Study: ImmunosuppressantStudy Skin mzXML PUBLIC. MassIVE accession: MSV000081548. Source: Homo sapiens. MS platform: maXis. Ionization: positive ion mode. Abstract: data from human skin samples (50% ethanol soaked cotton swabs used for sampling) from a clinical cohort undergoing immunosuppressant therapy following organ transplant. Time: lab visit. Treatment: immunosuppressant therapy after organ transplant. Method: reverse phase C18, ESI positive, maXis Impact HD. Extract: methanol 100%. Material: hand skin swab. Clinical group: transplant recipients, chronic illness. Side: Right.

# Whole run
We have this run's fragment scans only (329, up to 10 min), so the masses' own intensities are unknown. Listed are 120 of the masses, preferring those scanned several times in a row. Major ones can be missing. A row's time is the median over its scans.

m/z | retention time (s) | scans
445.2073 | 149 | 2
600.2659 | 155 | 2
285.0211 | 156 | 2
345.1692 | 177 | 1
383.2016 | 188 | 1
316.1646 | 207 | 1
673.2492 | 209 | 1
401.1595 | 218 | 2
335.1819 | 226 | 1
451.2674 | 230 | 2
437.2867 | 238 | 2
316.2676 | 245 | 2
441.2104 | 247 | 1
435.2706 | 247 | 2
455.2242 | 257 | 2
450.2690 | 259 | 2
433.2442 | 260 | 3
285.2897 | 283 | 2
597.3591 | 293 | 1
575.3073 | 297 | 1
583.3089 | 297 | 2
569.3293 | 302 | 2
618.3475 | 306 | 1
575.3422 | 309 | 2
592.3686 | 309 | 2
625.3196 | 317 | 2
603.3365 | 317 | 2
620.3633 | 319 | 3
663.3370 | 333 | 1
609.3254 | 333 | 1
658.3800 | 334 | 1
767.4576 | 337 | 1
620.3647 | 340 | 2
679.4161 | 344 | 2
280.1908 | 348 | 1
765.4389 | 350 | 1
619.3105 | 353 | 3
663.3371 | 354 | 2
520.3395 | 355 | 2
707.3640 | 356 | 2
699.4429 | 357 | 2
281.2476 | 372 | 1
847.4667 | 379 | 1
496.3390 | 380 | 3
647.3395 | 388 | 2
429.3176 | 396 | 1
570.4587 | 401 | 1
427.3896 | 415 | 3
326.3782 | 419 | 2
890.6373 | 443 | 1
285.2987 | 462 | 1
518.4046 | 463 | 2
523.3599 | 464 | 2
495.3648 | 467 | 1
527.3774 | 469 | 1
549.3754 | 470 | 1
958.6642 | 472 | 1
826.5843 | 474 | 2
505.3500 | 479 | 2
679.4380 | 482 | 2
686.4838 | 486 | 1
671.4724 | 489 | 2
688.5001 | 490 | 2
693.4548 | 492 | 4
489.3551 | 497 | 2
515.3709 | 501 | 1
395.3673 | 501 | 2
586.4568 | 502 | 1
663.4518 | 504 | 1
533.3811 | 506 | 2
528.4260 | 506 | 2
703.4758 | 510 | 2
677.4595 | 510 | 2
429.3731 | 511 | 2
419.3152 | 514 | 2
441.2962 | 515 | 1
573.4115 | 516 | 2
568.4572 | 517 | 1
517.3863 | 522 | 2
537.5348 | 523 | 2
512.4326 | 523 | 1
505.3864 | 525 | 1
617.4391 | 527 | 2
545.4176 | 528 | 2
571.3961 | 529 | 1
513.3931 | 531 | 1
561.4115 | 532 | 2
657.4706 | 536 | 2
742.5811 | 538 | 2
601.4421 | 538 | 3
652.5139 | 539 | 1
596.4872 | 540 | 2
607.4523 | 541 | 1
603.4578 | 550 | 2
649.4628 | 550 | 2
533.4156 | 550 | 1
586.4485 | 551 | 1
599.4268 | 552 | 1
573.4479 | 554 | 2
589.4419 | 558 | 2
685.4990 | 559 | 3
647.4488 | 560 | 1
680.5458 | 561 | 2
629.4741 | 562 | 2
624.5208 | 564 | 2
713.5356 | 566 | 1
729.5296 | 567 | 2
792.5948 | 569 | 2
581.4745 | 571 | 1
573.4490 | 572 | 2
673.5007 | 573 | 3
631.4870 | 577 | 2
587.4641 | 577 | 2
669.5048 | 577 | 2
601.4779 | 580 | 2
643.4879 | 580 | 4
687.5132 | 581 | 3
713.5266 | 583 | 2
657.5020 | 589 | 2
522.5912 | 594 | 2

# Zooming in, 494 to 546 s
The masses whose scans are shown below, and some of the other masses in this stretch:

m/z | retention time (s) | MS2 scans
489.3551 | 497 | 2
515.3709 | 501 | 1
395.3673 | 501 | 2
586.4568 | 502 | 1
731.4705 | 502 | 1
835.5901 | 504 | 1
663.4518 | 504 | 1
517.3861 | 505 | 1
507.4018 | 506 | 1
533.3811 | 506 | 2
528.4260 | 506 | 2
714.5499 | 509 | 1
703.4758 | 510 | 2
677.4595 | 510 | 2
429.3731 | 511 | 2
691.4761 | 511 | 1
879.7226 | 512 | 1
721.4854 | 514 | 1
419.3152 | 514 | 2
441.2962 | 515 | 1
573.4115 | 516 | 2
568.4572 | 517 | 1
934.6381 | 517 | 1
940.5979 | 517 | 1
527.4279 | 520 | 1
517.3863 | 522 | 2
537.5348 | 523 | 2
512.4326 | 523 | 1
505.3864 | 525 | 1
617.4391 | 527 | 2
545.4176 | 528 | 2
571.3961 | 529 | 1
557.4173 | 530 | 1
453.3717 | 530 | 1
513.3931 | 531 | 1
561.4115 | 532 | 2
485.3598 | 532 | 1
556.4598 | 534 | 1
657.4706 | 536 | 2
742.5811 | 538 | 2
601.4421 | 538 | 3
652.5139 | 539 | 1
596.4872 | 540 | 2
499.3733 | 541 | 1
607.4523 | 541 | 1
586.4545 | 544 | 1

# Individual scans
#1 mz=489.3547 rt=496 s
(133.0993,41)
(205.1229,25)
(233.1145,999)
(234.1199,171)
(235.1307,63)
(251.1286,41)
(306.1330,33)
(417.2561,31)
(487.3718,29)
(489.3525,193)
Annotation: Likely formula C28H50O5 ([M+Na]+, ion C28H50NaO5+). A better scan would help confirm this.
Assigned peaks: 233.1145 C12H18NaO3+; 235.1307 C12H20NaO3+; 251.1286 C14H19O4+; 489.3525 C28H50NaO5+ (precursor)

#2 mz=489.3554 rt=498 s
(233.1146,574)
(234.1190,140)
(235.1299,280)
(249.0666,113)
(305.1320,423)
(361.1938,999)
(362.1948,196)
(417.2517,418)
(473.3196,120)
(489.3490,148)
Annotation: Best ion formula, uncertain: C28H50NaO5+. Much of the strong signal is not assigned to this ion.

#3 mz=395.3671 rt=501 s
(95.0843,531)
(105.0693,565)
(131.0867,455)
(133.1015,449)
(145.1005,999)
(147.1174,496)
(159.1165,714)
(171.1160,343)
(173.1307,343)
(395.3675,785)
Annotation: Likely formula C29H50O2 ([M+H-2H2O]+, ion C29H47+). Class: Steroids and steroid derivatives.
Assigned peaks: 105.0693 C8H9+; 133.1015 C10H13+; 145.1005 C11H13+; 147.1174 C11H15+; 159.1165 C12H15+; 171.1160 C13H15+; 395.3675 C29H47+ (precursor)
Ranked candidates for C29H50O2 [M+H-2H2O]+: 18% Ikshusterol, CCC(CCC(C)C1CCC2C3C(O)C=C4CC(O)CCC4(C)C3CCC12C)C(C)C; 4% CC(C)C(C)CCC(C)C1(C)CCC2C3C(O)C=C4CC(O)CCC4(C)C3CCC21C; 78% not listed

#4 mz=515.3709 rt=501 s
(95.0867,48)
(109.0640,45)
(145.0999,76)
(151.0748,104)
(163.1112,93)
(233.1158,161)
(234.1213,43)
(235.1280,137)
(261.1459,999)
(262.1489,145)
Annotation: Best ion formula, uncertain: C32H51O5+. This spectrum alone may not be enough to confirm it.

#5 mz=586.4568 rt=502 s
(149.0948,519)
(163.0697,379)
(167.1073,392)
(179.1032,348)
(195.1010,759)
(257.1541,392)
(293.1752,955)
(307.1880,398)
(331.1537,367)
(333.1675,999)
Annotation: Formula: undetermined. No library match.

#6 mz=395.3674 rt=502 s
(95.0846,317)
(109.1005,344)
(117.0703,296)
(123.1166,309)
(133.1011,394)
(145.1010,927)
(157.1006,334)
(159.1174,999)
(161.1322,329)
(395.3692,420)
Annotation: Best ion formula, uncertain: C29H47+. Class: Steroids and steroid derivatives.
Assigned peaks: 95.0846 C7H11+; 109.1005 C8H13+; 117.0703 C9H9+; 123.1166 C9H15+; 133.1011 C10H13+; 145.1010 C11H13+; 157.1006 C12H13+; 159.1174 C12H15+; 161.1322 C12H17+; 395.3692 C29H47+ (precursor)
Ranked candidates: 19% Ikshusterol, CCC(CCC(C)C1CCC2C3C(O)C=C4CC(O)CCC4(C)C3CCC12C)C(C)C as [M+H-2H2O]+; 4% Stigmast-4-ene-3,6-diol, CCC(CCC(C)C1CCC2C3CC(O)C4=CC(O)CCC4(C)C3CCC12C)C(C)C as [M+H-2H2O]+; 4% CCC(CCC(C)C1CCC2C3C=CC4=CC=CCC4(C)C3CCC12C)C(C)C as [M+H]+; 73% not listed

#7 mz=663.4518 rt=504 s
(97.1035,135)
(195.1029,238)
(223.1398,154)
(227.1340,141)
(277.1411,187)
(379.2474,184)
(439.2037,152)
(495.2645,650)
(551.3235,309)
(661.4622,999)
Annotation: Composition C42H64O4P+; not identified further. A better scan would help confirm this.

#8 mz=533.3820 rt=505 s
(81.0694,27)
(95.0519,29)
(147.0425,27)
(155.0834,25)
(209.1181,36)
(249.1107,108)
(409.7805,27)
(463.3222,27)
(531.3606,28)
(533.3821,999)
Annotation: Composition C30H54NaO6+; not identified further. Another ion of the same compound would help confirm this.

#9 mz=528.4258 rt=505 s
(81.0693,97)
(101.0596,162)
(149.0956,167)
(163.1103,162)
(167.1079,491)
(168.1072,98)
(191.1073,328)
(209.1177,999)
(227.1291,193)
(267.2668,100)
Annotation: Likely formula C30H54O6 ([M+NH4]+, ion C30H58NO6+).
Assigned peaks: 81.0693 C6H9+; 101.0596 C5H9O2+; 149.0956 C10H13O+; 191.1073 C12H15O2+; 209.1177 C12H17O3+; 227.1291 C12H19O4+; 267.2668 C18H35O+

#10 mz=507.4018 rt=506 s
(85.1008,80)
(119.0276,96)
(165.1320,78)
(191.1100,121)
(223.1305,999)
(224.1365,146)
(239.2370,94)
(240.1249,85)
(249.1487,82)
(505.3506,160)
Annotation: Small ions: 85.1008 C6H13+. Formula: undetermined. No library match.

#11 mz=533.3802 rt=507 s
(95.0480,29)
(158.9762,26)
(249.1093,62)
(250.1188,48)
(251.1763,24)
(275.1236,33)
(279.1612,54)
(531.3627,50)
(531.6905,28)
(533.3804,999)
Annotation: Appears at about the same time as scan 9, and together they fit one molecule, C30H54O6, as [M+NH4]+ there and [M+Na]+ here. So this ion is probably C30H54NaO6+.

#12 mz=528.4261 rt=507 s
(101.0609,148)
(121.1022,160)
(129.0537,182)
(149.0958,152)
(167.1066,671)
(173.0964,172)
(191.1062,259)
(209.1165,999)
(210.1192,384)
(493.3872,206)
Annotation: Best ion formula, uncertain: C30H58NO6+. A better scan would help confirm this.
Assigned peaks: 121.1022 C9H13+; 129.0537 C6H9O3+; 149.0958 C10H13O+; 167.1066 C10H15O2+; 173.0964 C12H13O+; 191.1062 C12H15O2+; 209.1165 C12H17O3+; 493.3872 C30H53O5+ loss of H2O + NH3

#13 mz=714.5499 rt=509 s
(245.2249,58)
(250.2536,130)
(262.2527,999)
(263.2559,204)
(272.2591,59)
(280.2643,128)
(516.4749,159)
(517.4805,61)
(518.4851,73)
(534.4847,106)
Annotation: A weak lead: HexCer 34:2;O3, C40H75NO9, [M+H]+.
Assigned peaks: 245.2249 C18H29+; 250.2536 C17H32N+; 262.2527 C18H32N+; 272.2591 C16H34NO2+; 280.2643 C18H34NO+

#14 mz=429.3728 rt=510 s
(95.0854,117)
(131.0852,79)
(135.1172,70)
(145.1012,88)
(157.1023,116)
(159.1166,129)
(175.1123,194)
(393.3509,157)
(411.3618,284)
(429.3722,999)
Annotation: Tentatively CCC(CCC(C)C1CCC2C3C(=O)C=C4CC(O)CCC4(C)C3CCC12C)C(C)C or a related isomer (C29H48O2, [M+H]+). Class: Steroids and steroid derivatives.
Assigned peaks: 95.0854 C7H11+; 131.0852 C10H11+; 135.1172 C10H15+; 145.1012 C11H13+; 157.1023 C12H13+; 159.1166 C12H15+; 175.1123 C12H15O+; 393.3509 C29H45+ loss of 2 H2O; 411.3618 C29H47O+ loss of H2O; 429.3722 C29H49O2+ (precursor)
Ranked candidates for C29H48O2 [M+H]+: 24% CCC(CCC(C)C1CCC2C3C(=O)C=C4CC(O)CCC4(C)C3CCC12C)C(C)C; 10% 6alpha-hydroxystigmast-4-en-3-one, CCC(CCC(C)C1CCC2C3CC(O)C4=CC(=O)CCC4(C)C3CCC12C)C(C)C; 5% CCC(CCC(C)C1CCC2C3C(C=O)=C4CC(O)CCC4(C)C3CCC12C)C(C)C; 61% not listed

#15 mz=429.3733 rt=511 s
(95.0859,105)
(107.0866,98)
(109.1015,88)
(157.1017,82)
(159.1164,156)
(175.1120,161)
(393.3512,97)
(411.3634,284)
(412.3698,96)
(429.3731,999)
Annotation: Tentatively CCC(CCC(C)C1CCC2C3C(=O)C=C4CC(O)CCC4(C)C3CCC12C)C(C)C or a related isomer (C29H48O2, [M+H]+). Class: Steroids and steroid derivatives.
Assigned peaks: 95.0859 C7H11+; 107.0866 C8H11+; 109.1015 C8H13+; 157.1017 C12H13+; 159.1164 C12H15+; 175.1120 C12H15O+; 393.3512 C29H45+ loss of 2 H2O; 411.3634 C29H47O+ loss of H2O; 429.3731 C29H49O2+ (precursor)
Ranked candidates for C29H48O2 [M+H]+: 24% CCC(CCC(C)C1CCC2C3C(=O)C=C4CC(O)CCC4(C)C3CCC12C)C(C)C; 10% 6alpha-hydroxystigmast-4-en-3-one, CCC(CCC(C)C1CCC2C3CC(O)C4=CC(=O)CCC4(C)C3CCC12C)C(C)C; 5% CCC(CCC(C)C1CCC2C3C(C=O)=C4CC(O)CCC4(C)C3CCC12C)C(C)C; 61% not listed

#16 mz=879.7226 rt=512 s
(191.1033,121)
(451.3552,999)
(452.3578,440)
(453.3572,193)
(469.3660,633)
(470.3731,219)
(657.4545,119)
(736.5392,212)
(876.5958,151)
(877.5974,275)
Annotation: Comes out with scan 14, and together they fit one molecule, C29H48O2, as [M+H]+ there and [2M+Na]+ here. That would make the ion C58H96NaO4+.

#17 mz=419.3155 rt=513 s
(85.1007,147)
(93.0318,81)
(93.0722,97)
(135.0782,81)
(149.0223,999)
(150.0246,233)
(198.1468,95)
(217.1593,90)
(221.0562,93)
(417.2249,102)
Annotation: Likely formula C26H42O4 ([M+H]+, ion C26H43O4+). Class: Benzene and substituted derivatives.
Assigned peaks: 85.1007 C6H13+; 149.0223 C8H5O3+; 217.1593 C15H21O+

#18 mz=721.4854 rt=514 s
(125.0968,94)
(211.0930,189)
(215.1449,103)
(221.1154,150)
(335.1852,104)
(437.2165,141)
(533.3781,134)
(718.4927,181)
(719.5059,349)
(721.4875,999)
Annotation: Small ions: 125.0968 C8H13O+. Formula: undetermined. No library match.

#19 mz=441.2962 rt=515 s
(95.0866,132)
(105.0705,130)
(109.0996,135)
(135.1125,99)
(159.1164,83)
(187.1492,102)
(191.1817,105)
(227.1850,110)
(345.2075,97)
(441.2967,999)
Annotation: Comes out with scan 17, and the two masses fit one molecule, C26H42O4, as [M+H]+ there and [M+Na]+ here. The ion is then C26H42NaO4+.

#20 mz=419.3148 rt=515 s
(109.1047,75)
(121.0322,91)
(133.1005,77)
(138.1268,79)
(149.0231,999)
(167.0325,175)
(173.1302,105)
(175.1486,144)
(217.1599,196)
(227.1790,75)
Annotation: Likely formula C26H42O4 ([M+H]+, ion C26H43O4+). Class: Benzene and substituted derivatives.
Assigned peaks: 133.1005 C10H13+; 149.0231 C8H5O3+; 175.1486 C13H19+; 217.1599 C15H21O+; 227.1790 C17H23+

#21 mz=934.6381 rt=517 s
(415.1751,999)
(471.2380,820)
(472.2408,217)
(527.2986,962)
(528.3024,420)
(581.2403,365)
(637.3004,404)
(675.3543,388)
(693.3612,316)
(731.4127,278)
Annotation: [M+NH4]+ of C56H84O10, probably CC(C)(C)c1cc(CCC(=O)OCC(CO)(COC(=O)CCc2cc(C(C)(C)C)c(O)c(C(C)(C)C)c2)COC(=O)CCc2cc(C(C)(C)C)c(O)c(C(C)(C)C)c2)cc(C(C)(C)C)c1O. A better scan would help confirm this.
Assigned peaks: 415.1751 C23H27O7+; 471.2380 C27H35O7+; 527.2986 C31H43O7+; 581.2403 C32H37O10+; 637.3004 C36H45O10+; 693.3612 C40H53O10+
Ranked candidates for C56H84O10 [M+NH4]+: 70% CC(C)(C)c1cc(CCC(=O)OCC(CO)(COC(=O)CCc2cc(C(C)(C)C)c(O)c(C(C)(C)C)c2)COC(=O)CCc2cc(C(C)(C)C)c(O)c(C(C)(C)C)c2)cc(C(C)(C)C)c1O; 30% not listed

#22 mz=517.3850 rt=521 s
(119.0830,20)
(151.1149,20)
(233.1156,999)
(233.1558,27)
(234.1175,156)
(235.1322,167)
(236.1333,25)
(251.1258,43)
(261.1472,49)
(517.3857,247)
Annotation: Likely formula C30H54O5 ([M+Na]+, ion C30H54NaO5+).
Assigned peaks: 233.1156 C12H18NaO3+; 235.1322 C14H19O3+; 251.1258 C12H20NaO4+; 517.3857 C30H54NaO5+ (precursor)

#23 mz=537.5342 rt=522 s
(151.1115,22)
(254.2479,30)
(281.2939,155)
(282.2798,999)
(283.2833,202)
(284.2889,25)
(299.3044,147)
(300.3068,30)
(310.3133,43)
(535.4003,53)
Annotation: Tentatively N-[2-(hexadecanoylamino)ethyl]hexadecanamide, CCCCCCCCCCCCCCCC(=O)NCCNC(=O)CCCCCCCCCCCCCCC or a related isomer (C34H68N2O2, [M+H]+). Class: Fatty Acyls.
Assigned peaks: 281.2939 C18H37N2+; 282.2798 C18H36NO+; 299.3044 C18H39N2O+

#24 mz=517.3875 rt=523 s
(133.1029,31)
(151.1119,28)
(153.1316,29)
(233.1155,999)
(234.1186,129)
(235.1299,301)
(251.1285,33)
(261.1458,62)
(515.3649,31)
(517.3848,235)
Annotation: Likely formula C30H54O5 ([M+Na]+, ion C30H54NaO5+).
Assigned peaks: 233.1155 C12H18NaO3+; 235.1299 C12H20NaO3+; 261.1458 C14H22NaO3+; 517.3848 C30H54NaO5+ (precursor)

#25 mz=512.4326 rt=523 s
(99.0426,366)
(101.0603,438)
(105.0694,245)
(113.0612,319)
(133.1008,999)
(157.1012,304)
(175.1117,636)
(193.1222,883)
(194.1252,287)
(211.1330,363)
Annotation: Elutes with scan 22, and the two masses fit one molecule, C30H54O5, as [M+Na]+ there and [M+NH4]+ here. The ion is then C30H58NO5+.
Assigned peaks: 101.0603 C5H9O2+; 105.0694 C8H9+; 133.1008 C10H13+; 157.1012 C12H13+; 175.1117 C12H15O+; 193.1222 C12H17O2+; 211.1330 C12H19O3+

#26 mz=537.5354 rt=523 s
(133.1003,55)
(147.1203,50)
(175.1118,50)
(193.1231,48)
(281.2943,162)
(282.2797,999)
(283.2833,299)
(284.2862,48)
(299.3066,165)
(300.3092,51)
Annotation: Tentatively N-[2-(hexadecanoylamino)ethyl]hexadecanamide, CCCCCCCCCCCCCCCC(=O)NCCNC(=O)CCCCCCCCCCCCCCC or a related isomer (C34H68N2O2, [M+H]+). Class: Fatty Acyls.
Assigned peaks: 133.1003 C10H13+; 175.1118 C12H15O+; 193.1231 C12H17O2+; 281.2943 C18H37N2+; 282.2797 C18H36NO+; 299.3066 C18H39N2O+

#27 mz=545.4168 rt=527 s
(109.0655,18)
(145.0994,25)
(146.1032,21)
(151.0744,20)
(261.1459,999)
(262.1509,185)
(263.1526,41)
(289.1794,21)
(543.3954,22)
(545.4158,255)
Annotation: Best ion formula, uncertain: C32H58NaO5+. A better scan would help confirm this.
Assigned peaks: 261.1459 C14H22NaO3+; 545.4158 C32H58NaO5+ (precursor)

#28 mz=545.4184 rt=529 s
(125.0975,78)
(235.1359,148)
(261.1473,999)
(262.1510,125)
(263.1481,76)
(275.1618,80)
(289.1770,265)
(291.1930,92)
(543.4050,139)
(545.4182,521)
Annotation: Best ion formula, uncertain: C32H58NaO5+. A better scan would help confirm this.
Assigned peaks: 275.1618 C15H24NaO3+; 289.1770 C16H26NaO3+; 291.1930 C16H28NaO3+; 545.4182 C32H58NaO5+ (precursor)

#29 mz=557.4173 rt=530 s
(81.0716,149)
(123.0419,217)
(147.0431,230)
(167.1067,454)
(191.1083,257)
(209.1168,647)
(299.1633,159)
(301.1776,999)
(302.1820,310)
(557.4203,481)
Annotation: Best ion formula, uncertain: C35H57O5+. A better scan would help confirm this.

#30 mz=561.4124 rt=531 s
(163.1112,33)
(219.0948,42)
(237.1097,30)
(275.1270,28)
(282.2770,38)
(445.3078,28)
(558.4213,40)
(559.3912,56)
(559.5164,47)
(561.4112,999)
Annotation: Best ion formula, uncertain: C32H58NaO6+. Another ion of the same compound would help confirm this.

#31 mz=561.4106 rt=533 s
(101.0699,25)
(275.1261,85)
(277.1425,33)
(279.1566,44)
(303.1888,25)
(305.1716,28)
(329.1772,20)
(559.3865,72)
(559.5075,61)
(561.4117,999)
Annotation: Best ion formula, uncertain: C32H58NaO6+. Another ion of the same compound would help confirm this.

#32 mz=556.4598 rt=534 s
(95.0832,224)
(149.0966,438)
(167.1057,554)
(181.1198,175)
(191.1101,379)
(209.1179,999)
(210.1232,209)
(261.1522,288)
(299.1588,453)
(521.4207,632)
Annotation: Best ion formula, uncertain: C32H62NO6+. A better scan would help confirm this.

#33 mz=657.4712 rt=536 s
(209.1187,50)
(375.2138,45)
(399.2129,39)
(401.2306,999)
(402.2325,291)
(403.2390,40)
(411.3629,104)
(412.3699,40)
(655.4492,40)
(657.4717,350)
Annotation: Likely formula C38H66O7 ([M+Na]+, ion C38H66NaO7+). A better scan would help confirm this.
Assigned peaks: 209.1187 C12H17O3+; 375.2138 C20H32NaO5+; 401.2306 C22H34NaO5+; 411.3629 C29H47O+; 657.4717 C38H66NaO7+ (precursor)

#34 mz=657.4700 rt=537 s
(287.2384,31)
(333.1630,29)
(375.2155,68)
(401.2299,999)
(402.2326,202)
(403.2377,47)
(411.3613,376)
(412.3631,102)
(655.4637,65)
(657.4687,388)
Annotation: Likely formula C38H66O7 ([M+Na]+, ion C38H66NaO7+). A better scan would help confirm this.
Assigned peaks: 401.2299 C22H34NaO5+

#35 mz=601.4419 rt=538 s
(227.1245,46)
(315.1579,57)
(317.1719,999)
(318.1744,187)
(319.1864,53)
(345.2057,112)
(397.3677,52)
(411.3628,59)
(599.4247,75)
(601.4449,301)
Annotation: Best ion formula, uncertain: C37H61O6+. A better scan would help confirm this.

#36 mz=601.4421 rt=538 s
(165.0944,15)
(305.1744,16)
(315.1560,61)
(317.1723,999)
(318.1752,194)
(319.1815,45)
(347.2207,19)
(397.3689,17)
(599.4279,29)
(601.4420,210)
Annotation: Best ion formula, uncertain: C37H61O6+. A better scan would help confirm this.

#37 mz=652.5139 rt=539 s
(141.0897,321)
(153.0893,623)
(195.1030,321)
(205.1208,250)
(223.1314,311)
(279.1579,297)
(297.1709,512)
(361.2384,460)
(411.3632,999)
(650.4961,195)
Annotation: Appears at about the same time as scan 33, and the two masses fit one molecule, C38H66O7, as [M+Na]+ there and [M+NH4]+ here. So this ion is probably C38H70NO7+.

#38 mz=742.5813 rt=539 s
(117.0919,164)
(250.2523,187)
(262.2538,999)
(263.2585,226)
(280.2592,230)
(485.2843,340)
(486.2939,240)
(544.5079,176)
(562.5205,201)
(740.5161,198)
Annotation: A weak lead: HexCer 36:2;O3, C42H79NO9, [M+H]+.
Assigned peaks: 117.0919 C6H13O2+; 250.2523 C17H32N+; 262.2538 C18H32N+; 544.5079 C36H66NO2+; 562.5205 C36H68NO3+

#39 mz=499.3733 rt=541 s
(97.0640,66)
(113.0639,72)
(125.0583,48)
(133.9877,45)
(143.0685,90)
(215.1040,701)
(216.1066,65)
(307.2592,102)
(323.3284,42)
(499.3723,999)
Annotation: Best ion formula, uncertain: C30H52NaO4+. A better scan would help confirm this.
Assigned peaks: 97.0640 C6H9O+; 125.0583 C5H10NaO2+; 143.0685 C5H12NaO3+; 215.1040 C12H16NaO2+; 307.2592 C18H36NaO2+; 499.3723 C30H52NaO4+ (precursor)
Ranked candidates for C30H52O4 [M+Na]+: 17% Panaxatriol, CC1(C)CCCC(C)(C2CCC3(C)C2C(O)CC2C4(C)CCC(O)C(C)(C)C4C(O)CC23C)O1; 3% CC(C)(O)C1CCC(C)(C2CCC3(C)C2C(O)CC2C4(C)CCC(O)C(C)(C)C4CCC23C)O1; 80% not listed

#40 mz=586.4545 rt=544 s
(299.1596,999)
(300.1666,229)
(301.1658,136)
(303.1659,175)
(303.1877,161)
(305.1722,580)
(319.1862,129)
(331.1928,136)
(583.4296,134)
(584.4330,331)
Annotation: Best ion formula, uncertain: C29H64NO10+. This spectrum alone may not be enough to confirm it.

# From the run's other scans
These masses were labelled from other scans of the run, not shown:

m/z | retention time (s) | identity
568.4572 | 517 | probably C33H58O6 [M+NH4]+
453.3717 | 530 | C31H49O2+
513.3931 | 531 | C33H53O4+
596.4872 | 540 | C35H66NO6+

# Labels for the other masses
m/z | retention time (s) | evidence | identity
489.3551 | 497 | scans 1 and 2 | probably C28H50O5 [M+Na]+
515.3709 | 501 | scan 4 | tentatively C32H51O5+
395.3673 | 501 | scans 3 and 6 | probably C29H50O2 [M+H-2H2O]+
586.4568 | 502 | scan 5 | no label
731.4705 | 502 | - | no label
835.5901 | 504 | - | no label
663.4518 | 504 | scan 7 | probably C42H64O4P+
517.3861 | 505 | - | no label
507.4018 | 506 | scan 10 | no label
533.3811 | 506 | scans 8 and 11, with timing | probably [M+Na]+ of the molecule that gives 528.4260 (C30H54O6)
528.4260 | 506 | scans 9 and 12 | probably C30H54O6 [M+NH4]+
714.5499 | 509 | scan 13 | tentatively HexCer 34:2;O3, C40H75NO9 [M+H]+
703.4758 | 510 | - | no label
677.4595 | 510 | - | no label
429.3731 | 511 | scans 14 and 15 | tentatively CCC(CCC(C)C1CCC2C3C(=O)C=C4CC(O)CCC4(C)C3CCC12C)C(C)C or an isomer, C29H48O2 [M+H]+
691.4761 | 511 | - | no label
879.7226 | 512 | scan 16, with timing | probably [2M+Na]+ of the molecule that gives 429.3731 (C29H48O2)
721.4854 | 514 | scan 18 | no label
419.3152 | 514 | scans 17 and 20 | probably C26H42O4 [M+H]+
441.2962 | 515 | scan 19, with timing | probably [M+Na]+ of the molecule that gives 419.3152 (C26H42O4)
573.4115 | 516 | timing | probably [M+Na]+ of the molecule that gives 568.4572 (C33H58O6)
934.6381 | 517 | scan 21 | likely CC(C)(C)c1cc(CCC(=O)OCC(CO)(COC(=O)CCc2cc(C(C)(C)C)c(O)c(C(C)(C)C)c2)COC(=O)CCc2cc(C(C)(C)C)c(O)c(C(C)(C)C)c2)cc(C(C)(C)C)c1O, C56H84O10 [M+NH4]+, usually a lab contaminant
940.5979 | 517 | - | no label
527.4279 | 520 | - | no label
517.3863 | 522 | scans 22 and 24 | probably C30H54O5 [M+Na]+
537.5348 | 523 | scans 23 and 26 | tentatively N-[2-(hexadecanoylamino)ethyl]hexadecanamide or an isomer, C34H68N2O2 [M+H]+, usually a lab contaminant
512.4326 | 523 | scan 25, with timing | probably [M+NH4]+ of the molecule that gives 517.3863 (C30H54O5)
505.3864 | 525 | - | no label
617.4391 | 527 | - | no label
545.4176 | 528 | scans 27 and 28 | tentatively C32H58NaO5+
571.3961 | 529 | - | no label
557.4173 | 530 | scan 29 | tentatively C35H57O5+
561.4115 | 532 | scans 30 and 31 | tentatively C32H58NaO6+
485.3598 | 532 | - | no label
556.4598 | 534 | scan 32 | tentatively C32H62NO6+
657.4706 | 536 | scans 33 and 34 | probably C38H66O7 [M+Na]+
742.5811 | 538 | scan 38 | tentatively HexCer 36:2;O3, C42H79NO9 [M+H]+
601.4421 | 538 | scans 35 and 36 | tentatively C37H61O6+
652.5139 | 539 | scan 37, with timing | probably [M+NH4]+ of the molecule that gives 657.4706 (C38H66O7)
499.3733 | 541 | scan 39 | tentatively C30H52NaO4+
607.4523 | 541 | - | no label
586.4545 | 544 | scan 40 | tentatively C29H64NO10+

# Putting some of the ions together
- At 506 s, 2 masses probably come from one molecule, C30H54O6: 528.4260 [M+NH4]+ and 533.3811 [M+Na]+.
- At 511 s, 2 masses probably come from one molecule, tentatively CCC(CCC(C)C1CCC2C3C(=O)C=C4CC(O)CCC4(C)C3CCC12C)C(C)C or an isomer (C29H48O2): 429.3731 [M+H]+ and 879.7226 [2M+Na]+.
- At 514 s, 2 masses probably come from one molecule, C26H42O4: 419.3152 [M+H]+ and 441.2962 [M+Na]+.
- At 517 s, 2 masses probably come from one molecule, C33H58O6: 568.4572 [M+NH4]+ and 573.4115 [M+Na]+.
- At 522 s, 2 masses probably come from one molecule, C30H54O5: 517.3863 [M+Na]+ and 512.4326 [M+NH4]+.
- At 536 s, 2 masses probably come from one molecule, C38H66O7: 657.4706 [M+Na]+ and 652.5139 [M+NH4]+.